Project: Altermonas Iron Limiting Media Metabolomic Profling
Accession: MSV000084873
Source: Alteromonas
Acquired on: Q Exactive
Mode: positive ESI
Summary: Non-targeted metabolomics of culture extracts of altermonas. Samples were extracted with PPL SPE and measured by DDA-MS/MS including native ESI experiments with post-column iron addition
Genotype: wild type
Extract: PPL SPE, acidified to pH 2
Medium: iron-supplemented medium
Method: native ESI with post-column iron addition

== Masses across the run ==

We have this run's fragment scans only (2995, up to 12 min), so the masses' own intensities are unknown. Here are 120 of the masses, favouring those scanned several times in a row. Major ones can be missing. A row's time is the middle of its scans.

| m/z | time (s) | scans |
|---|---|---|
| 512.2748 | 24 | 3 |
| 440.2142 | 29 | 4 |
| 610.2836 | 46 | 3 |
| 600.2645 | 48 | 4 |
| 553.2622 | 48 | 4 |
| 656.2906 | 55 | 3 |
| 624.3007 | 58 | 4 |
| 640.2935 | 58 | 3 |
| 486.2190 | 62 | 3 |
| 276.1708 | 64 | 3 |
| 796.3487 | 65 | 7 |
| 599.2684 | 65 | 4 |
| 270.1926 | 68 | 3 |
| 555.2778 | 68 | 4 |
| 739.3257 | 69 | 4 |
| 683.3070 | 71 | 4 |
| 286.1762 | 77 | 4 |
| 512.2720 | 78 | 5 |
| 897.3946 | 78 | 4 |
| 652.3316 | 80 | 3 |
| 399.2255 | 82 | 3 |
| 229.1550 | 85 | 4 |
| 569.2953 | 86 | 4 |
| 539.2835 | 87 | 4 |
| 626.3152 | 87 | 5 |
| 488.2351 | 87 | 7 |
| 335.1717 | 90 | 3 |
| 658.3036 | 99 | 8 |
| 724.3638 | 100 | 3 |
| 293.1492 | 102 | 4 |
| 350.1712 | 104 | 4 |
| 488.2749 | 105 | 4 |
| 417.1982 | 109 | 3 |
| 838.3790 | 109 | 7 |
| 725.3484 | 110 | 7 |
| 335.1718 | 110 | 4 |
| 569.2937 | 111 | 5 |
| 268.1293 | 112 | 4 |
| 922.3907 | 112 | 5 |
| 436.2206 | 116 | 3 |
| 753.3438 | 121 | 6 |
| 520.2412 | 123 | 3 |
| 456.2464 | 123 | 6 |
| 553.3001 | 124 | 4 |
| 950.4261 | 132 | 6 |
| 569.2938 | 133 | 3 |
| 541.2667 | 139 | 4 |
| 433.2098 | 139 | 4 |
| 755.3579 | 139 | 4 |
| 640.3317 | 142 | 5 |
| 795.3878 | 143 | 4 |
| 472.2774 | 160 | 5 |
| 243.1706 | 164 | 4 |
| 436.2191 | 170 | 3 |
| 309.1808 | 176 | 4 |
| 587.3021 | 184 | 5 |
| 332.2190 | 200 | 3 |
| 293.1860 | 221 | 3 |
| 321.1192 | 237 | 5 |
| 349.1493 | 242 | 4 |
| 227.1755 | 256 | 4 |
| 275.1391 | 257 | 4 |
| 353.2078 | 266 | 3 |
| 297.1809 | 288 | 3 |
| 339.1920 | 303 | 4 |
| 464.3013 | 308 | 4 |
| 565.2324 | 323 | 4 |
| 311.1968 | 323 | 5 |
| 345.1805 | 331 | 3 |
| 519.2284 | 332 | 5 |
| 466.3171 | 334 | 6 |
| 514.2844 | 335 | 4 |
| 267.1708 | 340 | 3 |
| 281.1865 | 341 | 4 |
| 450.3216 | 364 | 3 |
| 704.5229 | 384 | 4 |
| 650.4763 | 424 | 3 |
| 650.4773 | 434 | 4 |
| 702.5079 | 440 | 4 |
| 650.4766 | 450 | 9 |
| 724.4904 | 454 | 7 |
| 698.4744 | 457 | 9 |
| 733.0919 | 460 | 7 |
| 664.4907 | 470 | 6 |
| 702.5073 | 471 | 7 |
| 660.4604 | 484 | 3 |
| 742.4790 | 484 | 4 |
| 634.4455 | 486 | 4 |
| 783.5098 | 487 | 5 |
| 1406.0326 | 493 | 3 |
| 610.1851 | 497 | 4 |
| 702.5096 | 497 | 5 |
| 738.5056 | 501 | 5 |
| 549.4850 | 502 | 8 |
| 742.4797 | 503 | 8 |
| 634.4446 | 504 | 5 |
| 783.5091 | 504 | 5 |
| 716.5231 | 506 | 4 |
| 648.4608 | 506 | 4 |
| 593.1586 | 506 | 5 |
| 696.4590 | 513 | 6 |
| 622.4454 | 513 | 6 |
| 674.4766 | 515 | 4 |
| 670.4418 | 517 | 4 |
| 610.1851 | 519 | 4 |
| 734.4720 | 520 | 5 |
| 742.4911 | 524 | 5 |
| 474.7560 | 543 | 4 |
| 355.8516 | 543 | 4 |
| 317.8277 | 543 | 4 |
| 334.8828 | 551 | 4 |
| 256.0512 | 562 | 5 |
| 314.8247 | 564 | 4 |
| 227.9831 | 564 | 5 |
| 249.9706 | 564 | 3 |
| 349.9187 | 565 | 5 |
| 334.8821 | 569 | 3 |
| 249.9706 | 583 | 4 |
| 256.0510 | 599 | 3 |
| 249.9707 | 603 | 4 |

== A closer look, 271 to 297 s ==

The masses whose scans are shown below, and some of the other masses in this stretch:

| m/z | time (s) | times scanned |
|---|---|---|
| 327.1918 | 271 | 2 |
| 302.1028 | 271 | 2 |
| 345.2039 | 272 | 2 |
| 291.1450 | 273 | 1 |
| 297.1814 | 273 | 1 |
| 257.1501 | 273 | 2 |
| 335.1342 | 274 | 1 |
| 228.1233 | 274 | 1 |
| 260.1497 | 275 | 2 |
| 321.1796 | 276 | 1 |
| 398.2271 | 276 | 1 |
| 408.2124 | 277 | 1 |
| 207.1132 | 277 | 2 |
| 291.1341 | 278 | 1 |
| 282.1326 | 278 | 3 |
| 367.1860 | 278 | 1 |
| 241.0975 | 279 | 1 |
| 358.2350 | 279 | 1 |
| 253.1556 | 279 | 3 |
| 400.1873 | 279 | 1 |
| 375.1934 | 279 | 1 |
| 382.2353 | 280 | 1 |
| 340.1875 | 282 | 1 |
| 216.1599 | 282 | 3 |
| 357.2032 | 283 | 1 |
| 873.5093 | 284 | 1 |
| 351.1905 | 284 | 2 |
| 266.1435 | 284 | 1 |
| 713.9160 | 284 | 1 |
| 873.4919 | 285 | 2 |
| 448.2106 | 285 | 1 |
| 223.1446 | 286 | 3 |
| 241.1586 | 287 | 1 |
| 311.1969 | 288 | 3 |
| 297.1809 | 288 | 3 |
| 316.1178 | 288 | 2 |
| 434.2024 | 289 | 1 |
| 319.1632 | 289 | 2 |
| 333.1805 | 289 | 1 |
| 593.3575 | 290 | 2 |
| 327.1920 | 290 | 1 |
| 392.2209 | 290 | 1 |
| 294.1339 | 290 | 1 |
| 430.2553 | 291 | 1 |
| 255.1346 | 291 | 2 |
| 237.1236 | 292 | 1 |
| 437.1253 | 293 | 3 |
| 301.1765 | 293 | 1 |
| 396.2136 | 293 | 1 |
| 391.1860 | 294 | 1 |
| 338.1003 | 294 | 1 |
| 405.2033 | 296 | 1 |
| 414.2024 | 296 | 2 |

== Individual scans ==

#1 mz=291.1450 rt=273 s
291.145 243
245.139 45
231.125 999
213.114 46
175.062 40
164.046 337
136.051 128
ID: Tentative composition C14H19N4O3+. Class: Carboxylic acids and derivatives.
Peak formulas, by exact mass:
291.145 C14H19N4O3+ precursor
231.125 C12H15N4O+ loss of C2H4O2
213.114 C12H13N4+ loss of C2H6O3
175.062 C8H7N4O+
164.046 C7H6N3O2+
136.051 C6H6N3O+

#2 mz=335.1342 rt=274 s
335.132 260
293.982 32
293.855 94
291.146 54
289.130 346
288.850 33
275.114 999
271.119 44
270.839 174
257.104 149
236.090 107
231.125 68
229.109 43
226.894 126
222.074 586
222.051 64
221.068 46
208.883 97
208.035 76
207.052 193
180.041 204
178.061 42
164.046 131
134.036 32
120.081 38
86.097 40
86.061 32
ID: Precursor loses CH2O2 to 289.130, C2H4O2 to 275.114.

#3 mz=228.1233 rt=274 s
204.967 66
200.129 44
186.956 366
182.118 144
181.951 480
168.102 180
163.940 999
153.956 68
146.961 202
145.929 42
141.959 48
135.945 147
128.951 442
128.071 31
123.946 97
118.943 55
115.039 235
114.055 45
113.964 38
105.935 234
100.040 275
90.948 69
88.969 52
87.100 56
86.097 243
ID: Tentative composition C11H18NO4+. Much of the strong signal is not assigned to this ion.

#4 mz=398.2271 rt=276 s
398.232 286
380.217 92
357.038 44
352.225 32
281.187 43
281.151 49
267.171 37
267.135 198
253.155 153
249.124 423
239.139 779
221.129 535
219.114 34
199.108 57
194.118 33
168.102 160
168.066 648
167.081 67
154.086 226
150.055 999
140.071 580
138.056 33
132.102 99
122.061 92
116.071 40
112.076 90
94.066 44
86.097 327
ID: Tentative composition C19H32N3O6+.
Peak formulas, by exact mass:
398.232 C19H32N3O6+ precursor
380.217 C19H30N3O5+ loss of H2O
281.187 C15H25N2O3+
281.151 C14H21N2O4+
267.135 C13H19N2O4+
253.155 C13H21N2O3+
249.124 C13H17N2O3+
239.139 C12H19N2O3+
221.129 C12H17N2O2+
199.108 C9H15N2O3+
168.102 C9H14NO2+
168.066 C8H10NO3+
167.081 C8H11N2O2+
154.086 C8H12NO2+
150.055 C8H8NO2+
140.071 C7H10NO2+
132.102 C6H14NO2+
122.061 C7H8NO+
112.076 C6H10NO+
94.066 C6H8N+
86.097 C5H12N+

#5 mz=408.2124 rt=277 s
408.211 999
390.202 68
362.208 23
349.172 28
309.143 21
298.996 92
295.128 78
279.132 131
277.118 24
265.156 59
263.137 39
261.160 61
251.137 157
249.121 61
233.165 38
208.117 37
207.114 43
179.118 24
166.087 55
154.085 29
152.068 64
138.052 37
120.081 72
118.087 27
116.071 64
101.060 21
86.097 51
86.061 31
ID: C18H31N3NaO6+; most likely C18H31N3O6 as [M+Na]+. No structure assigned. This ion alone may not settle the call.
Peak formulas, by exact mass:
408.211 C18H31N3NaO6+ precursor
309.143 C13H22N2NaO5+ loss of C5H9NO
295.128 C12H20N2NaO5+
279.132 C12H20N2NaO4+
263.137 C12H20N2NaO3+
261.160 C15H21N2O2+
251.137 C11H20N2NaO3+
249.121 C11H18N2NaO3+
233.165 C14H21N2O+
179.118 C10H15N2O+
166.087 C9H12NO2+
154.085 C6H13NNaO2+
152.068 C6H11NNaO2+
138.052 C5H9NNaO2+
120.081 C8H10N+
118.087 C5H12NO2+
116.071 C5H10NO2+
101.060 C5H9O2+
86.097 C5H12N+
86.061 C4H8NO+

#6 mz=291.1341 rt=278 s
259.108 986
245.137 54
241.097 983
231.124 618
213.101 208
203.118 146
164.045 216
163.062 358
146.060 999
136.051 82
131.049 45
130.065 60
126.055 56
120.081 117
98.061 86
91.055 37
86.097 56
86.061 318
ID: C15H19N2O4+; most likely C15H18N2O4 as [M+H]+. No structure assigned.
Peak formulas, by exact mass:
259.108 C14H15N2O3+ loss of CH4O
241.097 C14H13N2O2+
213.101 C10H15NO4+•
203.118 C12H15N2O+ loss of C3H4O3
146.060 C9H8NO+
131.049 C9H7O+
130.065 C9H8N+
126.055 C6H8NO2+
120.081 C8H10N+
98.061 C5H8NO+
86.097 C5H12N+
86.061 C4H8NO+

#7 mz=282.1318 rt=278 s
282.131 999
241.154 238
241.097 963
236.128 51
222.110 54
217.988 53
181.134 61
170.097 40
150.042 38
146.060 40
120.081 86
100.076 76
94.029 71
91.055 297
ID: Ion formula C12H21NNaO5+; adduct and structure open. This ion alone may not settle the call.

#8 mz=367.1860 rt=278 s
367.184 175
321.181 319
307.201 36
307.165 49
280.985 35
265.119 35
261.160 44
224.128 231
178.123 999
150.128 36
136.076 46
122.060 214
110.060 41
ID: Precursor loses CH2O2 to 321.181. Ranked ion formulas (unconfirmed): C18H27N2O6+, score 0.82. The first would be C18H26N2O6 as [M+H]+. If C18H27N2O6+: assigned product ions: 321.181 C17H25N2O4+, 307.165 C16H23N2O4+, 261.160 C15H21N2O2+, 224.128 C12H18NO3+, 178.123 C11H16NO+, 136.076 C8H10NO+, 122.060 C7H8NO+, 110.060 C6H8NO+.

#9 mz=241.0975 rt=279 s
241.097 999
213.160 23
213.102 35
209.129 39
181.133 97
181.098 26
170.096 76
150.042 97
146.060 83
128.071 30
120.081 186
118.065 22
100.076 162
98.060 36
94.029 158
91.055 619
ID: C14H13N2O2+; most likely C14H12N2O2 as [M+H]+. No structure assigned.
Peak formulas, by exact mass:
241.097 C14H13N2O2+ precursor
213.102 C13H13N2O+ loss of CO
170.096 C12H12N+ loss of C2HNO2
150.042 C7H6N2O2+•
146.060 C9H8NO+ loss of C5H5NO
120.081 C8H10N+
98.060 C5H8NO+
94.029 C5H4NO+
91.055 C7H7+
Possible structures for C14H12N2O2 [M+H]+ (probability):
3-benzyl-2,3-dihydropyrrolo[1,2-a]pyrazine-1,4-dione, O=C1NC(Cc2ccccc2)C(=O)n2cccc21 (in silico), p=0.11
not listed, p=0.89

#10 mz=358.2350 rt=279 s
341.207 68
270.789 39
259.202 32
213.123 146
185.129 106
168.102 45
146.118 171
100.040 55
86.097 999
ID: Tentative composition C17H32N3O5+.
Peak formulas, by exact mass:
341.207 C17H29N2O5+ loss of NH3
213.123 C10H17N2O3+
185.129 C9H17N2O2+
168.102 C9H14NO2+
146.118 C7H16NO2+
100.040 C4H6NO2+
86.097 C5H12N+

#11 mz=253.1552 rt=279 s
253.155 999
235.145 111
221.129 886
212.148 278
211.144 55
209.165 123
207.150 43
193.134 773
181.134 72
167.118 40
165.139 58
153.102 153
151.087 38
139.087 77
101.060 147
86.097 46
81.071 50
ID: Precursor loses H2O to 235.145, CH4O to 221.129, CO2 to 209.165, C2H4O2 to 193.134. Fragments with one fitting formula: 165.139 C10H17N2+, 153.102 C8H13N2O+, 139.087 C7H11N2O+, 101.060 C5H9O2+, 86.097 C5H12N+, 81.071 C6H9+.

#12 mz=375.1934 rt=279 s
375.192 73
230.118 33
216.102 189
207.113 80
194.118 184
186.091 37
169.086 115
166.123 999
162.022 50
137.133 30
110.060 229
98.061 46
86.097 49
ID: C20H27N2O5+; most likely C20H26N2O5 as [M+H]+. No structure assigned.
Peak formulas, by exact mass:
375.192 C20H27N2O5+ precursor
216.102 C13H14NO2+
207.113 C11H15N2O2+
194.118 C11H16NO2+
169.086 C9H13O3+
166.123 C10H16NO+
110.060 C6H8NO+
98.061 C5H8NO+
86.097 C5H12N+

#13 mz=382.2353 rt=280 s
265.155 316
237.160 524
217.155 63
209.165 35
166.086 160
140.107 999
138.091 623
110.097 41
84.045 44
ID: Fragments with one fitting formula: 140.107 C8H14NO+, 138.091 C8H12NO+. Ranked ion formulas (unconfirmed): C19H32N3O5+, score 0.19.

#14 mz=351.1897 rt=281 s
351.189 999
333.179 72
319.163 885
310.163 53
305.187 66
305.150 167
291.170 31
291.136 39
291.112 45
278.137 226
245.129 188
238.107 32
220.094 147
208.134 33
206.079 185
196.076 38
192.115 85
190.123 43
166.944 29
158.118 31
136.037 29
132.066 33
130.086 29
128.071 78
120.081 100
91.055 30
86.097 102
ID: Precursor loses CH4O to 319.163. Fragments with one fitting formula: 128.071 C6H10NO2+, 120.081 C8H10N+, 86.097 C5H12N+. Ranked ion formulas (unconfirmed): C16H28N2NaO5+, score 0.21.

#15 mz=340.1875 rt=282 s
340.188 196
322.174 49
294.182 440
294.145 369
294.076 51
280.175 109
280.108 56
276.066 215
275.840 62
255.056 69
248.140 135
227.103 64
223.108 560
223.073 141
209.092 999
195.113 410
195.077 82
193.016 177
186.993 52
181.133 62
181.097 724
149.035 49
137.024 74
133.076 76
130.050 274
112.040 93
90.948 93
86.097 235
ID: C16H26N3O5+; most likely C16H25N3O5 as [M+H]+. No structure assigned. Class: Carboxylic acids and derivatives.
Peak formulas, by exact mass:
340.188 C16H26N3O5+ precursor
294.182 C15H24N3O3+ loss of CH2O2
294.145 C14H20N3O4+ loss of C2H6O
248.140 C13H18N3O2+ loss of C3H8O3
227.103 C10H15N2O4+
223.108 C11H15N2O3+
209.092 C10H13N2O3+
195.113 C10H15N2O2+
195.077 C9H11N2O3+
181.133 C10H17N2O+
181.097 C9H13N2O2+
149.035 C7H5N2O2+
137.024 C7H5O3+
133.076 C8H9N2+
130.050 C5H8NO3+
112.040 C5H6NO2+
86.097 C5H12N+

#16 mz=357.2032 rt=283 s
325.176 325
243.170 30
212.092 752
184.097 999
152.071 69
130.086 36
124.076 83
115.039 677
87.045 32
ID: C17H29N2O6+; most likely C17H28N2O6 as [M+H]+. No structure assigned.
Peak formulas, by exact mass:
325.176 C16H25N2O5+ loss of CH4O
212.092 C10H14NO4+
184.097 C9H14NO3+
152.071 C8H10NO2+
124.076 C7H10NO+
115.039 C5H7O3+

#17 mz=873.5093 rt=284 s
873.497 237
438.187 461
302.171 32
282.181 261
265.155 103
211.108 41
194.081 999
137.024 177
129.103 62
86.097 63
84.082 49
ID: Fragments with one fitting formula: 129.103 C6H13N2O+, 86.097 C5H12N+.

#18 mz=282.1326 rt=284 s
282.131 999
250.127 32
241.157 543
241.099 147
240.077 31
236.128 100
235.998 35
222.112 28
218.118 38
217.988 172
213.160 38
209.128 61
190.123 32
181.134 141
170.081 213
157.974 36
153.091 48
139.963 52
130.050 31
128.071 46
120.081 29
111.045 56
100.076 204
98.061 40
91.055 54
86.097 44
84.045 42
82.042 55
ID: Precursor loses CH2O2 to 236.128. Fragments with one fitting formula: 170.081 C8H12NO3+, 130.050 C5H8NO3+, 128.071 C6H10NO2+, 120.081 C8H10N+, 111.045 C6H7O2+, 100.076 C5H10NO+, 98.061 C5H8NO+, 91.055 C7H7+, 86.097 C5H12N+, 84.045 C4H6NO+.

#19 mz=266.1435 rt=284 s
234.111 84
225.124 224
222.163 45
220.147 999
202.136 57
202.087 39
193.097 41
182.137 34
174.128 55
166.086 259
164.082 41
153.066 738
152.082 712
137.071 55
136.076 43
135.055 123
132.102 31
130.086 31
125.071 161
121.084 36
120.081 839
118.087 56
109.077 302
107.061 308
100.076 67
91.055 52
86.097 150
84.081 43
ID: Fragments with one fitting formula: 174.128 C12H16N+, 120.081 C8H10N+, 118.087 C5H12NO2+, 109.077 C6H9N2+, 107.061 C6H7N2+, 100.076 C5H10NO+, 91.055 C7H7+, 86.097 C5H12N+. Commonly read as 120.081 (phenylalanine immonium), though other structures fit.

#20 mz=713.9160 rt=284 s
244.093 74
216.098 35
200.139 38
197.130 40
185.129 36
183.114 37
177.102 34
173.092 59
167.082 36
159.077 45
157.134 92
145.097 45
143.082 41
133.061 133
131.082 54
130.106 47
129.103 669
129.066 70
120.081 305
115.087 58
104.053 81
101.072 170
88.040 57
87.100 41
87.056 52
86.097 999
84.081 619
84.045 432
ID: Fragments with one fitting formula: 173.092 C7H13N2O3+, 157.134 C8H17N2O+, 131.082 C5H11N2O2+, 129.103 C6H13N2O+, 129.066 C5H9N2O2+, 120.081 C8H10N+, 115.087 C5H11N2O+, 101.072 C4H9N2O+, 88.040 C3H6NO2+, 87.056 C3H7N2O+, 86.097 C5H12N+, 84.081 C5H10N+, 84.045 C4H6NO+. Commonly read as 120.081 (phenylalanine immonium), 86.097 (leucine or isoleucine immonium), 84.081 (lysine or pipecolate immonium), though other structures fit.

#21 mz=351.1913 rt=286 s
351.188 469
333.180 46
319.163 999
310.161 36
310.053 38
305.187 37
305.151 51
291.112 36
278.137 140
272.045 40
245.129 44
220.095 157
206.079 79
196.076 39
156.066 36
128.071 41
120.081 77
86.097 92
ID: Tentative composition C18H27N2O5+. This ion alone may not settle the call.

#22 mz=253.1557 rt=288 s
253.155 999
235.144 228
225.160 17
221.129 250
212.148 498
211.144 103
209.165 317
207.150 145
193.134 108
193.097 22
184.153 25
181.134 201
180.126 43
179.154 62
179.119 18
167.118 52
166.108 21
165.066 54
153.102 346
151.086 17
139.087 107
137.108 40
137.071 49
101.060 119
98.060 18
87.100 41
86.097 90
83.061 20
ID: Precursor loses H2O to 235.144, CH4O to 221.129, CO2 to 209.165, CH2O2 to 207.150. Fragments with one fitting formula: 153.102 C8H13N2O+, 139.087 C7H11N2O+, 137.108 C8H13N2+, 137.071 C7H9N2O+, 101.060 C5H9O2+, 86.097 C5H12N+. Commonly read as 86.097 (leucine or isoleucine immonium), though other structures fit.

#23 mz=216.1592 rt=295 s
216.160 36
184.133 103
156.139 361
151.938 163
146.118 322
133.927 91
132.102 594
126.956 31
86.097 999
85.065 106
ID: C11H22NO3+; most likely C11H21NO3 as [M+H]+. No structure assigned. Class: Carboxylic acids and derivatives.
Peak formulas, by exact mass:
216.160 C11H22NO3+ precursor
184.133 C10H18NO2+ loss of CH4O
156.139 C9H18NO+ loss of C2H4O2
146.118 C7H16NO2+ loss of C4H6O
132.102 C6H14NO2+ loss of C5H8O
86.097 C5H12N+
85.065 C5H9O+
Possible structures for C11H21NO3 [M+H]+ (probability):
4-methyl-2-(3-methylbutanoylamino)pentanoic acid, CC(C)CC(=O)NC(CC(C)C)C(=O)O (in silico), p=0.05
4-methyl-2-(2-methylbutanoylamino)pentanoic acid, CCC(C)C(=O)NC(CC(C)C)C(=O)O, p=0.05
not listed, p=0.90

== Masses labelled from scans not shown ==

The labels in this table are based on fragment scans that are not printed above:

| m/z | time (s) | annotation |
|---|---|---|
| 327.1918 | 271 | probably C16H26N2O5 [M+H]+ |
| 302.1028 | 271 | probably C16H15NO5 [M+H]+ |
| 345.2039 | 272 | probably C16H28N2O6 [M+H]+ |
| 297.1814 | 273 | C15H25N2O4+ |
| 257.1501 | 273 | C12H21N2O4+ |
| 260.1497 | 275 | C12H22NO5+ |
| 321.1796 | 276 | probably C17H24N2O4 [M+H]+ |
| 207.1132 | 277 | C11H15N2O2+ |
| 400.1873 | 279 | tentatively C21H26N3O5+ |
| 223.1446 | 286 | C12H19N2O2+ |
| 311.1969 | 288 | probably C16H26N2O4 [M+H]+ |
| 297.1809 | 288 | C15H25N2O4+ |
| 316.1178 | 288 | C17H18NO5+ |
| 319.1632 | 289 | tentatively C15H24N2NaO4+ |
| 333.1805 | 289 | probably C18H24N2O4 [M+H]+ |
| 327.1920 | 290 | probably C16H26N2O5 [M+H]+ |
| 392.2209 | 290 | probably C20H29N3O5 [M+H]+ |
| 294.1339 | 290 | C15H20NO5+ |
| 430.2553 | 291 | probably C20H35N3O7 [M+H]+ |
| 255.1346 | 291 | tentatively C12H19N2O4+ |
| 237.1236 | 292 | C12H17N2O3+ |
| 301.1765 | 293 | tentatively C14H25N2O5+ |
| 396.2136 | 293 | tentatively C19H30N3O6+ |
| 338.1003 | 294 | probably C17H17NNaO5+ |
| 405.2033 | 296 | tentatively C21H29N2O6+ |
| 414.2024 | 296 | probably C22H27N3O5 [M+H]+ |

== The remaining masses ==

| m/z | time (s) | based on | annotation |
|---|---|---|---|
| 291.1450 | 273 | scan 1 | tentatively C14H19N4O3+ |
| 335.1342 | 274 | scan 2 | unknown |
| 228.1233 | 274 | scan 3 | tentatively C11H18NO4+ (the spectrum may be mixed) |
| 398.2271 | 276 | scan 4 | tentatively C19H32N3O6+ |
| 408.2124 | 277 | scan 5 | probably C18H31N3O6 [M+Na]+ |
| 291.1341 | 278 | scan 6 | probably C15H18N2O4 [M+H]+ |
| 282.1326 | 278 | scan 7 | probably C12H21NNaO5+ |
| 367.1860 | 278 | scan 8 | unknown |
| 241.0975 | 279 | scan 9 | probably C14H12N2O2 [M+H]+ |
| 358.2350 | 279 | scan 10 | tentatively C17H32N3O5+ |
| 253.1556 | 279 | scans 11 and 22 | unknown |
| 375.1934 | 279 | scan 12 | probably C20H26N2O5 [M+H]+ |
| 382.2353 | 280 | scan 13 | unknown |
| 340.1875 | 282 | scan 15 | probably C16H25N3O5 [M+H]+ |
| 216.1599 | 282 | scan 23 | probably C11H21NO3 [M+H]+ |
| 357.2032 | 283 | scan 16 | probably C17H28N2O6 [M+H]+ |
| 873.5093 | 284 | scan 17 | unknown |
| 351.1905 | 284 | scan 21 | tentatively C18H27N2O5+ |
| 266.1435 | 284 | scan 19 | unknown |
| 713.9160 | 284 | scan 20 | unknown |
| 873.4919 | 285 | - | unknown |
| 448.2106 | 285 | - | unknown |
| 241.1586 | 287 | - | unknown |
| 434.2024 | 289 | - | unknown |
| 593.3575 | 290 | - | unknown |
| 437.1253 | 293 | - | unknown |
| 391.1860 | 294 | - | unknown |